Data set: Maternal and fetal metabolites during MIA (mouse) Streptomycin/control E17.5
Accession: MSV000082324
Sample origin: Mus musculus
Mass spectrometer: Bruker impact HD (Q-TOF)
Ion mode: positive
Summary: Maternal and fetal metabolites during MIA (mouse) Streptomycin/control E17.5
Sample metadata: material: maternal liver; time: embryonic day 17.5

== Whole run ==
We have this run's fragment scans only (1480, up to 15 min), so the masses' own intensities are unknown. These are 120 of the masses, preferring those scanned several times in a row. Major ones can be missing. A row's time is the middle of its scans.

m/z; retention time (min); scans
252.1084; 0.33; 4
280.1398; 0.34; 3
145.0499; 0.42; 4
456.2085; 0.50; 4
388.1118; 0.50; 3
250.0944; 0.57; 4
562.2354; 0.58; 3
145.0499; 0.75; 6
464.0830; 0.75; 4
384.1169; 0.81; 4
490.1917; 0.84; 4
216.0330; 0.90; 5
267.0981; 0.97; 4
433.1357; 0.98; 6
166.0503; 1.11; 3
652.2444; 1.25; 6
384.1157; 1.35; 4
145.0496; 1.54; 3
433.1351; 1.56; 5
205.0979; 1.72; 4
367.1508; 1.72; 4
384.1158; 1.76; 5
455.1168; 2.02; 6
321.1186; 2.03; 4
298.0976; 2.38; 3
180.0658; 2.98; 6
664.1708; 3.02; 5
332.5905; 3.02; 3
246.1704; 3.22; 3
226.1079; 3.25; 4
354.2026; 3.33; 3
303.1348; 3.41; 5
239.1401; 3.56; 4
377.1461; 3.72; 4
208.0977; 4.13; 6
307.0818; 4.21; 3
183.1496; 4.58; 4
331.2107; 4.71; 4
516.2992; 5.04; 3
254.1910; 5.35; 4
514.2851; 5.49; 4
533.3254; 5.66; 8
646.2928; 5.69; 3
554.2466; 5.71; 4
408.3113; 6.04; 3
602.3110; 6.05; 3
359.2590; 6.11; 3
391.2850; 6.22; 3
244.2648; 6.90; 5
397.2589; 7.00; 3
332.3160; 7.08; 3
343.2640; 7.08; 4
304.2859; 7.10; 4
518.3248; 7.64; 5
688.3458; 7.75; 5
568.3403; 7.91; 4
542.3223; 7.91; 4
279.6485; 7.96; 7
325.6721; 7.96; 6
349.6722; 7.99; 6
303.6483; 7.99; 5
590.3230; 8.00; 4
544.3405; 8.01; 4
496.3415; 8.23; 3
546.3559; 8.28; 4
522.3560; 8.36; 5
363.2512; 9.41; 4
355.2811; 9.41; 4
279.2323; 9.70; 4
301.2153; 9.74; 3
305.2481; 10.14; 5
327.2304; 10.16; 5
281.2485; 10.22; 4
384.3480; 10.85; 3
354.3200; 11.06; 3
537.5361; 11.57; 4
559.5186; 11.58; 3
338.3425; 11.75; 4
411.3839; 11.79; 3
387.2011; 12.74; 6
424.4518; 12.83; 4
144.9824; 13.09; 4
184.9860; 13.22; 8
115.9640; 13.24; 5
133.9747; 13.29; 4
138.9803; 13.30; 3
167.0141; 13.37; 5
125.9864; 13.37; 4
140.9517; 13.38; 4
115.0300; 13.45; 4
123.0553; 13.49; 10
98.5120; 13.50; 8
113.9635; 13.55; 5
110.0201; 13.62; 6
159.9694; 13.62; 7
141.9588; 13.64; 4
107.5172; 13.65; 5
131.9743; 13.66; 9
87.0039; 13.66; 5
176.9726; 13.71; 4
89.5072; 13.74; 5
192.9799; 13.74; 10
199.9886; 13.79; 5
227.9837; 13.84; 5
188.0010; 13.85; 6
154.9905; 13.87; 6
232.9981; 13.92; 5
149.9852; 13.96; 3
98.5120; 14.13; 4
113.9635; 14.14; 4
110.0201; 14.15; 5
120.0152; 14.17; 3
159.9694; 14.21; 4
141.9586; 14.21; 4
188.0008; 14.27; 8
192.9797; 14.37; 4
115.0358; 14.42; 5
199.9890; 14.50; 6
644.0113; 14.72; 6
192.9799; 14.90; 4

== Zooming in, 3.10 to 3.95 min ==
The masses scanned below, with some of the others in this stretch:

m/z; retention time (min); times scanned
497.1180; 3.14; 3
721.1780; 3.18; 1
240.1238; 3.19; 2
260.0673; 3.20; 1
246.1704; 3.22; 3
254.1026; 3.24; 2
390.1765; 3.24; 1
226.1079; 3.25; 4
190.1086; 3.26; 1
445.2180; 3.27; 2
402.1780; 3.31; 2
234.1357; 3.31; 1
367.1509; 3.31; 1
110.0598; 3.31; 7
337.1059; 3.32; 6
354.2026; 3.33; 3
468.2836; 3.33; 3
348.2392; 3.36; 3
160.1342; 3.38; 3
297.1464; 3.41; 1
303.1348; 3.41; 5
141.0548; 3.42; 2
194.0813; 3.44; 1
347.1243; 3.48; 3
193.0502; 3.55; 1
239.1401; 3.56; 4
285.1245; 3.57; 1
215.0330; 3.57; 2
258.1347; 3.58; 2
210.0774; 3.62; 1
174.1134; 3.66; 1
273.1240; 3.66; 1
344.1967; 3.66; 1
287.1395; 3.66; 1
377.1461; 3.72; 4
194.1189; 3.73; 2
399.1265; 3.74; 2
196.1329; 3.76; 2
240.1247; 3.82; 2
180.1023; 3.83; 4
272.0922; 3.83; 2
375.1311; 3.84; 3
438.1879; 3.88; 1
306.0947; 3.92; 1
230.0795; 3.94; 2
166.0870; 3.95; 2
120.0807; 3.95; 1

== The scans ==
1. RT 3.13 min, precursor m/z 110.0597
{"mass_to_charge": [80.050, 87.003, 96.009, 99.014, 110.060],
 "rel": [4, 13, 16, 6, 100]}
Tentative composition C6H8NO+.

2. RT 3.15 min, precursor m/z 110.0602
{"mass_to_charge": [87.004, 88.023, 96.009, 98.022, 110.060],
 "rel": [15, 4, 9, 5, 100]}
Tentative composition C6H8NO+. A better scan would help confirm this.

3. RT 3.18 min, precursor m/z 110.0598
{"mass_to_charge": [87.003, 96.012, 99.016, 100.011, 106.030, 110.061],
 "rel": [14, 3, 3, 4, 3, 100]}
Tentative composition C6H8NO+.

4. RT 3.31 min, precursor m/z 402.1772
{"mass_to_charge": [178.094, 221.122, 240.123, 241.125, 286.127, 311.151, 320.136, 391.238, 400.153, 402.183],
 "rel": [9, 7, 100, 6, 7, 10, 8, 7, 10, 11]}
Mass differences fit C6H10O5 to 240.123. Formula: undetermined. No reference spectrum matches.

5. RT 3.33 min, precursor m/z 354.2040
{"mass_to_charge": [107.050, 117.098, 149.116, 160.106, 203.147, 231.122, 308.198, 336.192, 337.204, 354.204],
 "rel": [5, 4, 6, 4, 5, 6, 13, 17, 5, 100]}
Mass differences fit H2O to 336.192, CH2O2 to 308.198. Low-mass fragments fit 107.050 C7H7O+. Candidate ion formulas, none certain: C17H28N3O5+, score 0.30; C15H33NO6P+, score 0.12. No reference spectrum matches.

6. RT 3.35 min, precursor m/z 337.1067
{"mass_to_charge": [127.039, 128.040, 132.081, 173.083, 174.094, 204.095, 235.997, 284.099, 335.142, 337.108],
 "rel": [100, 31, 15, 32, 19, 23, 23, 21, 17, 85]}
Low-mass fragments fit 132.081 C9H10N+. Candidate ion formulas, none certain: C12H21N2O7S+, score 0.09. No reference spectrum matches.

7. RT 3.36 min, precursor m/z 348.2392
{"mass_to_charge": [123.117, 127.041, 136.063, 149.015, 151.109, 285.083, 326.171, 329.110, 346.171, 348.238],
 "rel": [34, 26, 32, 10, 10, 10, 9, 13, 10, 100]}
Low-mass fragments fit 123.117 C9H15+. Formula: undetermined. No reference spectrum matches.

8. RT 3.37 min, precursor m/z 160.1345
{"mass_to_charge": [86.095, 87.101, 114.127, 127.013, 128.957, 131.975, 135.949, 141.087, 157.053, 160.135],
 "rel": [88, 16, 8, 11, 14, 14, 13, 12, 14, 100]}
Tentative composition C8H18NO2+. A better scan would help confirm this.

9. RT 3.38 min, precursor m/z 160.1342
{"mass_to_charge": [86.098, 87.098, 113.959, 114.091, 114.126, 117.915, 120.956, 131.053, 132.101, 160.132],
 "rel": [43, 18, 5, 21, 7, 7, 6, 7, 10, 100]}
Tentative composition C8H18NO2+. A better scan would help confirm this.

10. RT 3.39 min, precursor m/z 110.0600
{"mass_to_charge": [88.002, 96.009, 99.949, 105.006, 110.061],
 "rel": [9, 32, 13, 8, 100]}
Composition C6H8NO+; not identified further.

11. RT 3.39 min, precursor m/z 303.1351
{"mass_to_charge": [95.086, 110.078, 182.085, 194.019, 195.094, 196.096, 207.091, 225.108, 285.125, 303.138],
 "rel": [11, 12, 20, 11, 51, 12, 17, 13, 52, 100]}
Mass differences fit H2O to 285.125. Low-mass fragments fit 95.086 C7H11+. Formula: undetermined. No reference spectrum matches.

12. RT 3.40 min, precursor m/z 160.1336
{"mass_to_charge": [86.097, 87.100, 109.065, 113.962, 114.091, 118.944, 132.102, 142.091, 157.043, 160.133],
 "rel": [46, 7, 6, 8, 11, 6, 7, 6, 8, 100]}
Composition C8H18NO2+; not identified further. A better scan would help confirm this. Confidence 0.93.
Peaks:
  m/z 160.133 precursor
  m/z 132.102 C6H14NO2+ (loss of C2H4)
  m/z 114.091 C6H12NO+ (loss of C2H6O)
  m/z 86.097 C5H12N+ (loss of C3H6O2)

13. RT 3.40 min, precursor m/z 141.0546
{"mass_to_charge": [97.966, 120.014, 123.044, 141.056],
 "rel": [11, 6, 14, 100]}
Ion C7H9O3+, likely [M+H]+ of C7H8O3; structure open.

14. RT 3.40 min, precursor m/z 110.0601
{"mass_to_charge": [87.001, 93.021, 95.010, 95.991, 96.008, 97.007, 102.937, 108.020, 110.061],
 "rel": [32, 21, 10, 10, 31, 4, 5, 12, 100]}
Composition C6H8NO+; not identified further. A better scan would help confirm this.

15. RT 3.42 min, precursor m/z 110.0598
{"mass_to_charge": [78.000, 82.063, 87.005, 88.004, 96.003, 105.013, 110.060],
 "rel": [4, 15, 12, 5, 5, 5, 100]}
Composition C6H8NO+; not identified further. A better scan would help confirm this.

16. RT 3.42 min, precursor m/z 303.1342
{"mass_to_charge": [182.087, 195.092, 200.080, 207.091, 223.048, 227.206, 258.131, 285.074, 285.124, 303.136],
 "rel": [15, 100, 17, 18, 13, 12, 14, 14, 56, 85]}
Tentative composition C16H19N2O4+. Confidence 0.79.
Peaks:
  m/z 303.136 precursor
  m/z 285.124 C16H17N2O3+ (loss of H2O)
  m/z 207.091 C14H11N2+
  m/z 195.092 C13H11N2+

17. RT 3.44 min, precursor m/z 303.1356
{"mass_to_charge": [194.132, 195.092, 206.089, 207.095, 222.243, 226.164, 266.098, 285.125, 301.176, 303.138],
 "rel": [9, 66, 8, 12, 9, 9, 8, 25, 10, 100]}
Mass differences fit H2O to 285.125. Candidate ion formulas, none certain: C16H19N2O4+, score 0.39. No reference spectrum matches.

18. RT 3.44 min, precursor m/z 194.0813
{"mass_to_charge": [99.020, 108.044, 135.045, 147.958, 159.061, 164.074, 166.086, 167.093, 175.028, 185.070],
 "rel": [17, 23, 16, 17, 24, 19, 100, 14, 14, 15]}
Tentative composition C10H12NO3+. Confidence 0.86.
Peaks:
  m/z 166.086 C9H12NO2+ (loss of CO)
  m/z 135.045 C8H7O2+ (loss of C2H5NO)
  m/z 108.044 C6H6NO+ (loss of C4H6O2)

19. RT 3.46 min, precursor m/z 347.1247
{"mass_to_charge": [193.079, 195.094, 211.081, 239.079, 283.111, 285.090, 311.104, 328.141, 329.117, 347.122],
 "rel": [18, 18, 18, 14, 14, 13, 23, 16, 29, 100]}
Ion C17H19N2O6+, likely [M+H]+ of C17H18N2O6; structure open.

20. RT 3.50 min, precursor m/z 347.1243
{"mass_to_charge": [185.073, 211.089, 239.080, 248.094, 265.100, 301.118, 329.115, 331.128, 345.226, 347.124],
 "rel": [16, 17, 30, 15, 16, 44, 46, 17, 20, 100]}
Tentative composition C17H19N2O6+. Confidence 0.68.
Candidates for C17H18N2O6 [M+H]+, with the chance of each:
  Nifedipine, COC(=O)C1=C(C)NC(C)=C(C(=O)OC)C1c1ccccc1[N+](=O)[O-] 35%
  other 65%
Peaks:
  m/z 347.124 precursor
  m/z 329.115 C17H17N2O5+ (loss of H2O)
  m/z 301.118 C16H17N2O4+ (loss of CH2O2)
  m/z 265.100 C16H13N2O2+
  m/z 185.073 C11H9N2O+

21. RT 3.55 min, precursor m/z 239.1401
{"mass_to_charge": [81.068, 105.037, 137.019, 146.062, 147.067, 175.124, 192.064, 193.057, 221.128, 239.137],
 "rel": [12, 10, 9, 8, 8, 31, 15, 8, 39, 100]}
Mass differences fit CH2O2 + H2O to 175.124. Formula: undetermined. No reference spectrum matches.

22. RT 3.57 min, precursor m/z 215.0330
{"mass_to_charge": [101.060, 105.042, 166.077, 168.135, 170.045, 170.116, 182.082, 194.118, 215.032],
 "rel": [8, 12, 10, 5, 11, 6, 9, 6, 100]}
Tentative composition C10H8NaO4+. Another ion of the same compound would help confirm this.

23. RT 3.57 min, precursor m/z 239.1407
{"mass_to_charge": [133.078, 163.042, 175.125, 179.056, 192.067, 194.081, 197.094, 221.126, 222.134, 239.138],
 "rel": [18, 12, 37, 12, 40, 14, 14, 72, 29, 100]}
Composition C12H19N2O3+; not identified further. A better scan would help confirm this. Much of the strong signal is not assigned to this ion.

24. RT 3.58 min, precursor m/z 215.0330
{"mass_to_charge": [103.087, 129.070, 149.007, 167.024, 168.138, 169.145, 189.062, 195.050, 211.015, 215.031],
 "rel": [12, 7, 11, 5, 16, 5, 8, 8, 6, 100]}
Tentative composition C10H8NaO4+. Another ion of the same compound would help confirm this.

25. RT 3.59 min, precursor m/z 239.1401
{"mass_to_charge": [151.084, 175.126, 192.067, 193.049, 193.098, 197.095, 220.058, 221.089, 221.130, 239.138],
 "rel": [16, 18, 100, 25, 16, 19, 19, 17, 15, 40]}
Tentative composition C12H19N2O3+. A better scan would help confirm this. Much of the strong signal is not assigned to this ion.

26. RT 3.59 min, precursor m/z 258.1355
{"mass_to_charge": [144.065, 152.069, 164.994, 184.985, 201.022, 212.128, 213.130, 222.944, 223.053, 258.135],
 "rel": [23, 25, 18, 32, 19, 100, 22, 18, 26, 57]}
Tentative composition C12H20NO5+. A better scan would help confirm this. Much of the strong signal is not assigned to this ion.

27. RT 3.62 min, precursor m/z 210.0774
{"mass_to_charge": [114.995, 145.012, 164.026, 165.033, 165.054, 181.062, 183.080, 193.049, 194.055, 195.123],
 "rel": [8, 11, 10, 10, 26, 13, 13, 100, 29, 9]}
Tentative composition C10H12NO4+. Confidence 0.86.
Peaks:
  m/z 193.049 C10H9O4+ (loss of NH3)
  m/z 165.054 C9H9O3+ (loss of CH3NO)

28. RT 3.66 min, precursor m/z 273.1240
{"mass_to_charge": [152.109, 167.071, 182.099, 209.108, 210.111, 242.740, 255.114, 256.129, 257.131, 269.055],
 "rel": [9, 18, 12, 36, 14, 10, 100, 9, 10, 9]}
Ion C15H17N2O3+, likely [M+H]+ of C15H16N2O3; structure open. Confidence 0.85.
Candidates for C15H16N2O3 [M+H]+, with the chance of each:
  2-morpholin-4-yl-5-pyrrol-1-ylbenzoic acid, O=C(O)c1cc(-n2cccc2)ccc1N1CCOCC1 19%
  other 81%
Peaks:
  m/z 255.114 C15H15N2O2+ (loss of H2O)
  m/z 209.108 C14H13N2+ (loss of CH2O2 + H2O)
  m/z 167.071 C9H11O3+

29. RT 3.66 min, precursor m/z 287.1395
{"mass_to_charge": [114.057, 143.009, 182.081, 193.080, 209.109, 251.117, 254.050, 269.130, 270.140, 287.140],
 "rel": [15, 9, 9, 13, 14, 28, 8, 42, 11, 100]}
Ion C16H19N2O3+, likely [M+H]+ of C16H18N2O3; structure open.

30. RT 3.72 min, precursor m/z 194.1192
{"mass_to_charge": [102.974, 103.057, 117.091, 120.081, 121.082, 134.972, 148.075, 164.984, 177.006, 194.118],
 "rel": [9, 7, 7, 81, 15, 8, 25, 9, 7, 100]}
Tentative composition C11H16NO2+. Confidence 0.68.
Candidates for C11H15NO2 [M+H]+, with the chance of each:
  Ethyl L-phenylalanate, CCOC(=O)C(N)Cc1ccccc1 20%
  other 80%
Peaks:
  m/z 194.118 precursor
  m/z 120.081 C8H10N+ (loss of C3H6O2)
  m/z 117.091 C6H13O2+ (loss of C5H3N)

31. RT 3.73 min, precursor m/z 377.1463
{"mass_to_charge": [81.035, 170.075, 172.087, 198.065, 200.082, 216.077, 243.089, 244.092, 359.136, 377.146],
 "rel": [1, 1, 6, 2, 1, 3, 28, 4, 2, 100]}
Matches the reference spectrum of Riboflavin. Formula C17H20N4O6, ion [M+H]+, structure C(O)(C(O)CO)C(O)Cn1c2nc(=O)[nH]c(=O)c-2nc2cc(C)c(C)cc21.
Peaks:
  m/z 377.146 precursor
  m/z 359.136 C17H19N4O5+ (loss of H2O)
  m/z 200.082 C11H10N3O+
  m/z 172.087 C10H10N3+
  m/z 81.035 C5H5O+

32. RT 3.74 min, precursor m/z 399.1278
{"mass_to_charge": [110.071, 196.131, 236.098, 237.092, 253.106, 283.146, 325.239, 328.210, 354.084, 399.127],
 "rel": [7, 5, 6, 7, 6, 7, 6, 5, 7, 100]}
Elutes with scan 31, and together they fit one molecule, C17H20N4O6, as [M+H]+ there and [M+Na]+ here. Likely Riboflavin, Cc1cc2nc3c(=O)[nH]c(=O)nc-3n(CC(O)C(O)C(O)CO)c2cc1C (C17H20N4O6, [M+Na]+). Confidence 0.88. Likely class: Pteridines and derivatives. Another ion of the same compound would help confirm this.
Peaks:
  m/z 399.127 precursor
  m/z 110.071 C5H8N3+

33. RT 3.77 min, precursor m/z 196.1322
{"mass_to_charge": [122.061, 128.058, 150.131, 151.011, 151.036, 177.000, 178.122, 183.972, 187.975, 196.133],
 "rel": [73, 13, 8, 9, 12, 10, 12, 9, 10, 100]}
Tentative composition C11H18NO2+. Confidence 0.61.
Peaks:
  m/z 196.133 precursor
  m/z 178.122 C11H16NO+ (loss of H2O)
  m/z 122.061 C7H8NO+ (loss of C4H10O)

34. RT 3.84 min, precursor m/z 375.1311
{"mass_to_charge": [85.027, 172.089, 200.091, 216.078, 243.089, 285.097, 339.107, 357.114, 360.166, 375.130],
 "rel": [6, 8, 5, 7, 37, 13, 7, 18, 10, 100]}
Tentative composition C17H19N4O6+. Confidence 0.58.
Candidates for C17H18N4O6 [M+H]+, with the chance of each:
  Vitamin B2 aldehyde, Cc1cc2nc3c(=O)[nH]c(=O)nc-3n(CC(O)C(O)C(O)C=O)c2cc1C 19%
  Cc1cc2nc3c(=O)[nH]c(=O)nc-3n(CC(O)C(O)C(=O)CO)c2cc1C 11%
  Cc1cc2nc3c(=O)[nH]c(=O)nc-3n(CC3OC(O)C(O)C3O)c2cc1C 10%
  1-(a-ribofuranosyl)-lumichrome, Cc1cc2nc3c(=O)[nH]c(=O)n(C4OC(CO)C(O)C4O)c3nc2cc1C 6%
  other 54%
Peaks:
  m/z 375.130 precursor
  m/z 339.107 C17H15N4O4+ (loss of 2 H2O)
  m/z 285.097 C14H13N4O3+ (loss of C3H6O3)
  m/z 243.089 C12H11N4O2+
  m/z 216.078 C11H10N3O2+

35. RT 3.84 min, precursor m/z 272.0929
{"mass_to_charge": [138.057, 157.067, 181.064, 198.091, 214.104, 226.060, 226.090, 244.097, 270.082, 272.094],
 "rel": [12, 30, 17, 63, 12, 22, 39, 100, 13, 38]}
Ion C15H14NO4+, likely [M+H]+ of C15H13NO4; structure open.

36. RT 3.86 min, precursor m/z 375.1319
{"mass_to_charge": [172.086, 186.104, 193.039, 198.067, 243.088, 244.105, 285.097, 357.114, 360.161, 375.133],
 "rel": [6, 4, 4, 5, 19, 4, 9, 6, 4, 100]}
Tentative composition C17H19N4O6+. Confidence 0.58.
Candidates for C17H18N4O6 [M+H]+, with the chance of each:
  Vitamin B2 aldehyde, Cc1cc2nc3c(=O)[nH]c(=O)nc-3n(CC(O)C(O)C(O)C=O)c2cc1C 20%
  Cc1cc2nc3c(=O)[nH]c(=O)nc-3n(CC(O)C(O)C(=O)CO)c2cc1C 8%
  Cc1cc2nc3c(=O)[nH]c(=O)nc-3n(CC3OC(O)C(O)C3O)c2cc1C 3%
  other 69%
Peaks:
  m/z 375.133 precursor
  m/z 243.088 C12H11N4O2+
  m/z 198.067 C11H8N3O+

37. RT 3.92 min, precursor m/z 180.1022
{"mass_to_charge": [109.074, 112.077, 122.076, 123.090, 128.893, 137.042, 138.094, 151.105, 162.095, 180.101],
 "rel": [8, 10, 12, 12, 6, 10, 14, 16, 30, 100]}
Tentative composition C10H14NO2+.

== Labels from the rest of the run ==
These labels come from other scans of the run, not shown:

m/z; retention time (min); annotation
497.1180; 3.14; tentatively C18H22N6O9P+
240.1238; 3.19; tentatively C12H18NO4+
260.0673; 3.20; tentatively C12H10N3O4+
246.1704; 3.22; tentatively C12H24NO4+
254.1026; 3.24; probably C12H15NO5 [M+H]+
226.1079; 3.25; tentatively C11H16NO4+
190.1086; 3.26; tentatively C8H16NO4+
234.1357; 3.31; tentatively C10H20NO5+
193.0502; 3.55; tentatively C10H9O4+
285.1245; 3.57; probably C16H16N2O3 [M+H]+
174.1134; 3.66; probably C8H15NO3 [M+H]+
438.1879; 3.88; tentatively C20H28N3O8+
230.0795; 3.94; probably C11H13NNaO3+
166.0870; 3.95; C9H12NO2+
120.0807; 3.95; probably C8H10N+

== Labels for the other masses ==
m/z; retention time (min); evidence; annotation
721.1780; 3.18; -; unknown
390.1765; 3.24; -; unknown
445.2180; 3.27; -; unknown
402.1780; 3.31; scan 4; unknown
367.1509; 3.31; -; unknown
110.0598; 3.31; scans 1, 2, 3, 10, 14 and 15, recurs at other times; tentatively C6H8NO+ (perhaps background, or a peak's tail)
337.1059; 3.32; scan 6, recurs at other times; unknown (perhaps background, or a peak's tail)
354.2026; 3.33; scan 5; unknown
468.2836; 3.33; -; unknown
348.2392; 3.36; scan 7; unknown
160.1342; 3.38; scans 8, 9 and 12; tentatively C8H18NO2+
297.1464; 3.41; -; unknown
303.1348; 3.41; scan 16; tentatively C16H19N2O4+
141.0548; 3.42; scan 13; probably C7H8O3 [M+H]+
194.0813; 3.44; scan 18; tentatively C10H12NO3+
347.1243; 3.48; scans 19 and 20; probably C17H18N2O6 [M+H]+
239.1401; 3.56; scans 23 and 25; probably C12H19N2O3+ (the spectrum may be mixed)
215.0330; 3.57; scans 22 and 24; tentatively C10H8NaO4+
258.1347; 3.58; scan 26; tentatively C12H20NO5+ (the spectrum may be mixed)
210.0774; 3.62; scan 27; tentatively C10H12NO4+
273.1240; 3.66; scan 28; probably C15H16N2O3 [M+H]+
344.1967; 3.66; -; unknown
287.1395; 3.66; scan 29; probably C16H18N2O3 [M+H]+
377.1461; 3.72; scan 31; putatively Riboflavin, C17H20N4O6 [M+H]+
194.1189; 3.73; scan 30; tentatively C11H16NO2+
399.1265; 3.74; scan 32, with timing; probably [M+Na]+ of the molecule that gives 377.1461 (putatively Riboflavin)
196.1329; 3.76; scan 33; tentatively C11H18NO2+
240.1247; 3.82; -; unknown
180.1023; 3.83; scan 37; tentatively C10H14NO2+
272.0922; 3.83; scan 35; probably C15H13NO4 [M+H]+
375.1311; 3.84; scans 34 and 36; tentatively C17H19N4O6+
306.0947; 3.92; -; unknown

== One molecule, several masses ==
- At 3.72 min, 2 masses probably come from one molecule, putatively Riboflavin (C17H20N4O6): 377.1461 [M+H]+ and 399.1265 [M+Na]+.